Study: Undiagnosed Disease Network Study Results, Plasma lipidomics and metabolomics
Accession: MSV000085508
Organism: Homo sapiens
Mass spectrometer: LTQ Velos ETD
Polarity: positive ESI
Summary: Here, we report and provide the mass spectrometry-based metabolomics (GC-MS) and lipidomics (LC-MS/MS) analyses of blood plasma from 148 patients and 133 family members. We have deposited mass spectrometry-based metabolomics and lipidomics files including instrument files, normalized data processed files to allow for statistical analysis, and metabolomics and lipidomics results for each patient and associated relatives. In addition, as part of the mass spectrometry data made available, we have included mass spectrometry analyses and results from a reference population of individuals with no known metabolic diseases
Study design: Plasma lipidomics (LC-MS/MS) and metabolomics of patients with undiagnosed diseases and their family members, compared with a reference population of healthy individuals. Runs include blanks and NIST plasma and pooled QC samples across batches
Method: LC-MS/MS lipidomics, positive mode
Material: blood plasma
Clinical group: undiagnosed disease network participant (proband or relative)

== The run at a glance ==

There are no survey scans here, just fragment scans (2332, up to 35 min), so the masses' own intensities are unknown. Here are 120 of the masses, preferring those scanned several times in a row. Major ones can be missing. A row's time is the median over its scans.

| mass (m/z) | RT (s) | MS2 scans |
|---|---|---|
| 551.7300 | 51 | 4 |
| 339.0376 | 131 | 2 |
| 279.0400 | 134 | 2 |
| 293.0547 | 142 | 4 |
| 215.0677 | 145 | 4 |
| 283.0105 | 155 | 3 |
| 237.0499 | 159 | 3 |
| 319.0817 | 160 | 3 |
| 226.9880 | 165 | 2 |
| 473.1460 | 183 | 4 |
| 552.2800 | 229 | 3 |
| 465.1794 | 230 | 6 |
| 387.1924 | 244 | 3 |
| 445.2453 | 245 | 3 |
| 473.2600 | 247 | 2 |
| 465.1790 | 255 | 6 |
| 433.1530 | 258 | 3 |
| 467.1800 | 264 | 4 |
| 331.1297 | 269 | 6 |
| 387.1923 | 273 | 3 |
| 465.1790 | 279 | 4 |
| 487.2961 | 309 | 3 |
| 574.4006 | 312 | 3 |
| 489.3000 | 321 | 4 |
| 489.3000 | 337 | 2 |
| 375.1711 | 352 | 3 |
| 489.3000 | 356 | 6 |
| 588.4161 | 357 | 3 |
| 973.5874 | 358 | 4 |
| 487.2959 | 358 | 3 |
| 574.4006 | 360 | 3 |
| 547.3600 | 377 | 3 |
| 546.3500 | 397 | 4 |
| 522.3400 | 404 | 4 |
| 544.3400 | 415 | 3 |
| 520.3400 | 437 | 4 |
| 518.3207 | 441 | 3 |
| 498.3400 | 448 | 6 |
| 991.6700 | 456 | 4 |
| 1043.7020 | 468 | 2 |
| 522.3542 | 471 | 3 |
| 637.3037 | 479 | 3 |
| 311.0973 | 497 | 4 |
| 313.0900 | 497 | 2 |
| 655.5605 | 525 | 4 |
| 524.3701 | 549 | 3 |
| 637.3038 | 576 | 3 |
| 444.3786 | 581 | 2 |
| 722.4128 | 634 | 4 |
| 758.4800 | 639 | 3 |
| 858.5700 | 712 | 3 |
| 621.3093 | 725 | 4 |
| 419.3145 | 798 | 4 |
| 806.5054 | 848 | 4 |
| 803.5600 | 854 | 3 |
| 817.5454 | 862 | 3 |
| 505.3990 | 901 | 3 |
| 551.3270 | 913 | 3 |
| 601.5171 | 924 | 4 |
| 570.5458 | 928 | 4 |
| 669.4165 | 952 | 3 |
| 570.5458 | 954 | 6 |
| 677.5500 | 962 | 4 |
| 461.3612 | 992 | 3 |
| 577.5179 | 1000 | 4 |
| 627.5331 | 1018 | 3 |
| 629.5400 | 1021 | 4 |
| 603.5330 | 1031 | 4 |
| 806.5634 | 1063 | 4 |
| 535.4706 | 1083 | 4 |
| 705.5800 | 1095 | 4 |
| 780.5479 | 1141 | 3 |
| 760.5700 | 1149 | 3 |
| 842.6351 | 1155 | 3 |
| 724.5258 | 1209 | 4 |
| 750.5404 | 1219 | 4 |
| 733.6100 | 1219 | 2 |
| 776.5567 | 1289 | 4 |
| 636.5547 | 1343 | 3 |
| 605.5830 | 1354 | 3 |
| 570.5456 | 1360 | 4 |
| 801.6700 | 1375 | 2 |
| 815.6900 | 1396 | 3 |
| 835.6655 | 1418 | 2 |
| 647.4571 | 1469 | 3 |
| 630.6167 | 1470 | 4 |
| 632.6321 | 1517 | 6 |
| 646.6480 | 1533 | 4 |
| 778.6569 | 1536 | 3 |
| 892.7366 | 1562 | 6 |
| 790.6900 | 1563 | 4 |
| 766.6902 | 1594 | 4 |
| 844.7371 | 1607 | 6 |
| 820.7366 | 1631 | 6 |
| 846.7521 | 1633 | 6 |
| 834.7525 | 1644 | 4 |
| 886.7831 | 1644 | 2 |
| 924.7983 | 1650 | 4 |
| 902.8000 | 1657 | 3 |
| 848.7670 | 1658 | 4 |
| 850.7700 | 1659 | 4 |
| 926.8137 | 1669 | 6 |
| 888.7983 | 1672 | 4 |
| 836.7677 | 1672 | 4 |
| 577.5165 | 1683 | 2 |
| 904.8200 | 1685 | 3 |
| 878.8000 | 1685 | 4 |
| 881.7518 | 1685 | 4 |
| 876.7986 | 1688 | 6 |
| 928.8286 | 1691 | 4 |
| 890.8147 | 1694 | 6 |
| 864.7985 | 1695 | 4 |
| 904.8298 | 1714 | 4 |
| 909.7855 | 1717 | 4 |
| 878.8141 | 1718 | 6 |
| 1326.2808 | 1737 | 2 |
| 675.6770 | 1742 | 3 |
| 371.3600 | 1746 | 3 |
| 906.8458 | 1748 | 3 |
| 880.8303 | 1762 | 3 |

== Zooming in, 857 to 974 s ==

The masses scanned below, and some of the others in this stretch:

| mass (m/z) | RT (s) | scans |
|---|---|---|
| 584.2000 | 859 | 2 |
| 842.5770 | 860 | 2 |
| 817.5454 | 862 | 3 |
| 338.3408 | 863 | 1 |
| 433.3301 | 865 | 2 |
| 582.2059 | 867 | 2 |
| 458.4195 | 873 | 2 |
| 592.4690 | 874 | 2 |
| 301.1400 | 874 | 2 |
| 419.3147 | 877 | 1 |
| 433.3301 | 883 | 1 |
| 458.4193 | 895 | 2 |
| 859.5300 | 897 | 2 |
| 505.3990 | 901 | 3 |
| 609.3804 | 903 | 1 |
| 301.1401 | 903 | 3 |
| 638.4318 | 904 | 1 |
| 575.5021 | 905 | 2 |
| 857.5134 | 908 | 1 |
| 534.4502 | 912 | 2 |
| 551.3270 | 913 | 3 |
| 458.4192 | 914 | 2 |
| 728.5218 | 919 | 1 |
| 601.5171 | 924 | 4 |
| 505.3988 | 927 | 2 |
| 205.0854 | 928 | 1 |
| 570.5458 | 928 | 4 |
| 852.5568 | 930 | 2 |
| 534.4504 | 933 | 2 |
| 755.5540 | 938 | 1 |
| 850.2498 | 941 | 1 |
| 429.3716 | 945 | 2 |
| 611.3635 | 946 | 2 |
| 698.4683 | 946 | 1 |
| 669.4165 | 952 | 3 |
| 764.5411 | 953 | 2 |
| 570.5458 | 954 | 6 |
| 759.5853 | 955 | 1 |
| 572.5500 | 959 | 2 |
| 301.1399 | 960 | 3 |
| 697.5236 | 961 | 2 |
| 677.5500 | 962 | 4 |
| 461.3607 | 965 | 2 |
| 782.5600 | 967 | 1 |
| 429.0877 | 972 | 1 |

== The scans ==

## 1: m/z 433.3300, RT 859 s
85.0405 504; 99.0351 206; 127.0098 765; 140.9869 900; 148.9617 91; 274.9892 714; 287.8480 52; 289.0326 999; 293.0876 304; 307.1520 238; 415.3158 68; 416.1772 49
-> Ion formula C27H45O4+; adduct and structure open. This scan alone may not settle the call. Some main peaks are unassigned, so the spectrum may be mixed.

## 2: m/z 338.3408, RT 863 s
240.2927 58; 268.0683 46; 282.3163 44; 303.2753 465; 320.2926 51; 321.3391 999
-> Ion formula probably C22H44NO+.
Fragment ions: 282.3163 C19H40N+ (C3H4O lost)

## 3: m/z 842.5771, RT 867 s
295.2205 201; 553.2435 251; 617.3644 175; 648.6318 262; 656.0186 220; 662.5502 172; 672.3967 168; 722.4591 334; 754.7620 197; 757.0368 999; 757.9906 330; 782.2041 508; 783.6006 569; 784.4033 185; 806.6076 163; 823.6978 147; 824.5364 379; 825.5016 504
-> Ion formula probably C50H76N5O6+. Another ion of the same compound would help confirm this. Some main peaks are unassigned, so the spectrum may be mixed.

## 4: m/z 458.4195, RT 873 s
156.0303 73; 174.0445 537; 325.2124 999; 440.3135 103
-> Ion formula C27H56NO4+; adduct and structure open. This scan alone may not settle the call. Some main peaks are unassigned, so the spectrum may be mixed.

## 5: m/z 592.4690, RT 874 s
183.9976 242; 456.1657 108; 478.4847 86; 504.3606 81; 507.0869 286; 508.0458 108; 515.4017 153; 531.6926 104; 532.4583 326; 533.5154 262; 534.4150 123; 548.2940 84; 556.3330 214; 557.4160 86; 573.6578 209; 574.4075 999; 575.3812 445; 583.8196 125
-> Ion formula C32H67NO6P+; adduct and structure open. This scan alone may not settle the call. Some main peaks are unassigned, so the spectrum may be mixed.

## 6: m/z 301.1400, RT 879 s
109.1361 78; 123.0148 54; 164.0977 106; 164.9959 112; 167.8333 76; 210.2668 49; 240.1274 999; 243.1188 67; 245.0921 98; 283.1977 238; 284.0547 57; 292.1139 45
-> Ion formula probably C16H22NaO4+. Another ion of the same compound would help confirm this.

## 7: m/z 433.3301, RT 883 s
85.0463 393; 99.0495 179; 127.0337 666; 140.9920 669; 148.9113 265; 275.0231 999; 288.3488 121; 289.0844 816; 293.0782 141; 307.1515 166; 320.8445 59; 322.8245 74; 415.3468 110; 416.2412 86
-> Ion formula probably C27H45O4+. This scan alone may not settle the call. Some main peaks are unassigned, so the spectrum may be mixed.

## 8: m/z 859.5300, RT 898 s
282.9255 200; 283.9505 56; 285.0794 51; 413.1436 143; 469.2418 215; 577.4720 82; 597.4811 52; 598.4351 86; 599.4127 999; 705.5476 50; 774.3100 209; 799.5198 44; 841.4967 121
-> Ion formula probably C45H80O13P+. This scan alone may not settle the call.
Fragment ions: 469.2418 C24H37O9+; 577.4720 C36H66O3P+; 599.4127 C33H59O9+; 705.5476 C39H77O10+

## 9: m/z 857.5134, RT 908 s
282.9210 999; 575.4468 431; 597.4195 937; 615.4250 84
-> Ion formula C43H79NaO13P+; adduct and structure open. This scan alone may not settle the call.

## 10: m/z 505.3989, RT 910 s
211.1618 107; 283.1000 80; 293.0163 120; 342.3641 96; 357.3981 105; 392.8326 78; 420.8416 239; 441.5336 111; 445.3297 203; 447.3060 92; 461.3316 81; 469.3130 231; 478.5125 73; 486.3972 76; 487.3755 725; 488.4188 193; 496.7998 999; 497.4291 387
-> Ion formula probably C30H53N2O4+. This scan alone may not settle the call. Some main peaks are unassigned, so the spectrum may be mixed.

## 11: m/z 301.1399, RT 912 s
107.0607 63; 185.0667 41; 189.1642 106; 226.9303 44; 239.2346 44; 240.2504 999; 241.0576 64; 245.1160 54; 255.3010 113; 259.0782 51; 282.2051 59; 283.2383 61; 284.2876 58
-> Ion formula C16H22NaO4+; adduct and structure open. Another ion of the same compound would help confirm this.

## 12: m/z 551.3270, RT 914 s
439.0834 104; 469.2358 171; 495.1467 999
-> Ion formula C34H48O4P+; adduct and structure open. This scan alone may not settle the call. Some main peaks are unassigned, so the spectrum may be mixed.

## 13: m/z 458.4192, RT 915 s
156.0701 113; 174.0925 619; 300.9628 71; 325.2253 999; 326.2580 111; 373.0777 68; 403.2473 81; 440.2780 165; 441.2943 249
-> Ion formula C27H56NO4+; adduct and structure open. This scan alone may not settle the call. Some main peaks are unassigned, so the spectrum may be mixed.

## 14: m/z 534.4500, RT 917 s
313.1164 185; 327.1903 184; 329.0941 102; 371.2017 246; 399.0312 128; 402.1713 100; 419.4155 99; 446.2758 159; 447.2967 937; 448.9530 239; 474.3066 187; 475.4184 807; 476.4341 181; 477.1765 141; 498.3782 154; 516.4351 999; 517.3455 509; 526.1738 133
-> Ion formula probably C33H60NO4+. Some main peaks are unassigned, so the spectrum may be mixed.

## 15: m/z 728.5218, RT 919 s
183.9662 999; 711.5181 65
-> Ion formula probably C40H75NO8P+. This scan alone may not settle the call. Some main peaks are unassigned, so the spectrum may be mixed.

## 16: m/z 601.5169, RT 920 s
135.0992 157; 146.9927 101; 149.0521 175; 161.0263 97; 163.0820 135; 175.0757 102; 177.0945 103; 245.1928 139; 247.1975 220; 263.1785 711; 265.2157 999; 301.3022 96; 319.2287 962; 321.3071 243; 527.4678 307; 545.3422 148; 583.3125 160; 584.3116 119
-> Ion formula probably C39H69O4+. This scan alone may not settle the call.

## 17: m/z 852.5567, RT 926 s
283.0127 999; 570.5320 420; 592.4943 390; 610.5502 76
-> Ion formula probably C43H83NO13P+. Another ion of the same compound would help confirm this.

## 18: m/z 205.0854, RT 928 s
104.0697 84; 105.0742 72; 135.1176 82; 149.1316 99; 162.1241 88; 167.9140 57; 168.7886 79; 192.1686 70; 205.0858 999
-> Ion formula probably C12H13O3+. This scan alone may not settle the call.

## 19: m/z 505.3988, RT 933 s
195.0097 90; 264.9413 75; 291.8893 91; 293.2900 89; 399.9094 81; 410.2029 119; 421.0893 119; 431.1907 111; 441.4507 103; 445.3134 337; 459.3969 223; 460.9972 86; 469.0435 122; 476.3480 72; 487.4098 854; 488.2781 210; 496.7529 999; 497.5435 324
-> Ion formula probably C30H53N2O4+. This scan alone may not settle the call. Some main peaks are unassigned, so the spectrum may be mixed.

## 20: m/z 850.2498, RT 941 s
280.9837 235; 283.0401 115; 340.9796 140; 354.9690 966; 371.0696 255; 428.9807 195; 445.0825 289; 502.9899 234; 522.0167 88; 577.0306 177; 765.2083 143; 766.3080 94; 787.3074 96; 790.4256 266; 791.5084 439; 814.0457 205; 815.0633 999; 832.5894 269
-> Likely siloxane background ion. This scan alone may not settle the call.

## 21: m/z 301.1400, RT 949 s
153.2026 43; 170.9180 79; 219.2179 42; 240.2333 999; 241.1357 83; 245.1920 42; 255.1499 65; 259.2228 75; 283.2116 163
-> Ion formula probably C16H22NaO4+. This scan alone may not settle the call.

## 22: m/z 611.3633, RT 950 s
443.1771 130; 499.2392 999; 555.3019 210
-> Ion formula probably C40H52O3P+. Likely class: Benzene and substituted derivatives.
Fragment ions: 443.1771 C28H28O3P+; 499.2392 C32H36O3P+; 555.3019 C36H44O3P+ (C4H8 lost)
Chance of each structure for C40H51O3P [M+H]+: 10% CC(C)(C)c1ccc(OP(Oc2ccc(-c3ccccc3)cc2)Oc2ccc(C(C)(C)C)cc2C(C)(C)C)c(C(C)(C)C)c1 (in silico); 90% none of these

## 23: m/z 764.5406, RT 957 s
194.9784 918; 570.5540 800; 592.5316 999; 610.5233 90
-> Ion formula probably C40H79NO10P+. This scan alone may not settle the call.

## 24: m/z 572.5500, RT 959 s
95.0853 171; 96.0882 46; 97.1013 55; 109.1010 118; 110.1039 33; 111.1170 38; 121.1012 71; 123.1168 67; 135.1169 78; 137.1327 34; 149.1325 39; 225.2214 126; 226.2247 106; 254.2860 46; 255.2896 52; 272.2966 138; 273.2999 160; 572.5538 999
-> By mass alone: 149.1325 C11H17+, 137.1327 C10H17+, 135.1169 C10H15+, 123.1168 C9H15+, 121.1012 C9H13+, 111.1170 C8H15+, 109.1010 C8H13+, 97.1013 C7H13+, 95.0853 C7H11+.

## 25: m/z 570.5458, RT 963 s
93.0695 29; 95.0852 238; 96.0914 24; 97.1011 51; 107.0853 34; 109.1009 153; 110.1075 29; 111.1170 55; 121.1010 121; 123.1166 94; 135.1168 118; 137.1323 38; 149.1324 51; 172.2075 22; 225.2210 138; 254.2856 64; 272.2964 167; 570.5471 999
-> By mass alone: 149.1324 C11H17+, 137.1323 C10H17+, 135.1168 C10H15+, 123.1166 C9H15+, 121.1010 C9H13+, 111.1170 C8H15+, 109.1009 C8H13+, 107.0853 C8H11+, 97.1011 C7H13+, 95.0852 C7H11+, 93.0695 C7H9+.

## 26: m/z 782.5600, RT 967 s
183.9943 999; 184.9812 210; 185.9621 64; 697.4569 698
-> Ion formula probably C44H79NO8P+. What was isolated is the M+2 isotope of that ion.

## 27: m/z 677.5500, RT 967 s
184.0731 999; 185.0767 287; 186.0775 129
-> Likely inorganic or metal-containing ion. This scan alone may not settle the call.

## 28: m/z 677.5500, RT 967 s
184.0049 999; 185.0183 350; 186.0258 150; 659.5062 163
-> Likely inorganic or metal-containing ion. This scan alone may not settle the call.

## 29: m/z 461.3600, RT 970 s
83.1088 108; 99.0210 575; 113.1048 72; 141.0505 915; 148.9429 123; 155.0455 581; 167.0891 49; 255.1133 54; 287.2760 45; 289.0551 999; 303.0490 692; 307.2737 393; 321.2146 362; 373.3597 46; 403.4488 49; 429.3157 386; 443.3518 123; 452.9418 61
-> Ion formula probably C29H49O4+. This scan alone may not settle the call. Some main peaks are unassigned, so the spectrum may be mixed.

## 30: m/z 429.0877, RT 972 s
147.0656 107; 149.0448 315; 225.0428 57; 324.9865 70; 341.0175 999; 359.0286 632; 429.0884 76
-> Likely siloxane background ion.

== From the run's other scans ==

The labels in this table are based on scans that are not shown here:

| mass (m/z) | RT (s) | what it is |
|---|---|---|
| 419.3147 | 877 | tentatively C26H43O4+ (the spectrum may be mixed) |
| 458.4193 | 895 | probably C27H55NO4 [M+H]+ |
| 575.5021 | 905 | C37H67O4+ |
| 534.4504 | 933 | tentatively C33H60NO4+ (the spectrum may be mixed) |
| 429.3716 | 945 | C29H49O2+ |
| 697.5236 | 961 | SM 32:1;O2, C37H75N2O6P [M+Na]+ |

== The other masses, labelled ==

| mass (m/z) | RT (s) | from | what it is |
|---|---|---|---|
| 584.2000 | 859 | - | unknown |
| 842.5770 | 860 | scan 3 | tentatively C50H76N5O6+ (the spectrum may be mixed) |
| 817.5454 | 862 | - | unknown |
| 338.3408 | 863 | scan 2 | tentatively C22H44NO+ |
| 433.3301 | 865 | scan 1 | probably C27H45O4+ (the spectrum may be mixed) |
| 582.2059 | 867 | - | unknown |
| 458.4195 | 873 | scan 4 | probably C27H56NO4+ (the spectrum may be mixed) |
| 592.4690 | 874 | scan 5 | probably C32H67NO6P+ (the spectrum may be mixed) |
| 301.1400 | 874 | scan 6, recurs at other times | tentatively C16H22NaO4+ (perhaps background, or a peak's tail) |
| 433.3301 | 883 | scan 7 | tentatively C27H45O4+ (the spectrum may be mixed) |
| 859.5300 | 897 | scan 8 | tentatively C45H80O13P+ |
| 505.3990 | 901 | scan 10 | tentatively C30H53N2O4+ (the spectrum may be mixed) |
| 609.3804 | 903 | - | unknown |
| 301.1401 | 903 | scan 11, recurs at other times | probably C16H22NaO4+ (perhaps background, or a peak's tail) |
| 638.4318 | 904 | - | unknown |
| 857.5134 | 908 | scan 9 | probably C43H79NaO13P+ |
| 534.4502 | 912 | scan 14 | tentatively C33H60NO4+ (the spectrum may be mixed) |
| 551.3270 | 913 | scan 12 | probably C34H48O4P+ (the spectrum may be mixed) |
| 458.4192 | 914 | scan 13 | probably C27H56NO4+ (the spectrum may be mixed) |
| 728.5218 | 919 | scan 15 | tentatively C40H75NO8P+ (the spectrum may be mixed) |
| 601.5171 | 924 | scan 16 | tentatively C39H69O4+ |
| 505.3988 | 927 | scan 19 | tentatively C30H53N2O4+ (the spectrum may be mixed) |
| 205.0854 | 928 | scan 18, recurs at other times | tentatively C12H13O3+ (perhaps background, or a peak's tail) |
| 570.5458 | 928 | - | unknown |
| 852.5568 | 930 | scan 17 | tentatively C43H83NO13P+ |
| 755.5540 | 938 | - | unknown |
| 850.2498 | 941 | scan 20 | probably a siloxane background ion |
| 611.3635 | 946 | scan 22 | tentatively C40H52O3P+ |
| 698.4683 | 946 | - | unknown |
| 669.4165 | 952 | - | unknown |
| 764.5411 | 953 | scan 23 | tentatively C40H79NO10P+ |
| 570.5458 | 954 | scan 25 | unknown |
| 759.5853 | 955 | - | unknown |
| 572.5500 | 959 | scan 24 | unknown |
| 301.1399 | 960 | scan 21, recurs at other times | tentatively C16H22NaO4+ (perhaps background, or a peak's tail) |
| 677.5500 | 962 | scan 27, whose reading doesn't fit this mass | unknown |
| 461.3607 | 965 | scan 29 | tentatively C29H49O4+ (the spectrum may be mixed) |
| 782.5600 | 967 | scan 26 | perhaps an isotope peak of C44H79NO8P+ |
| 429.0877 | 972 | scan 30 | probably a siloxane background ion |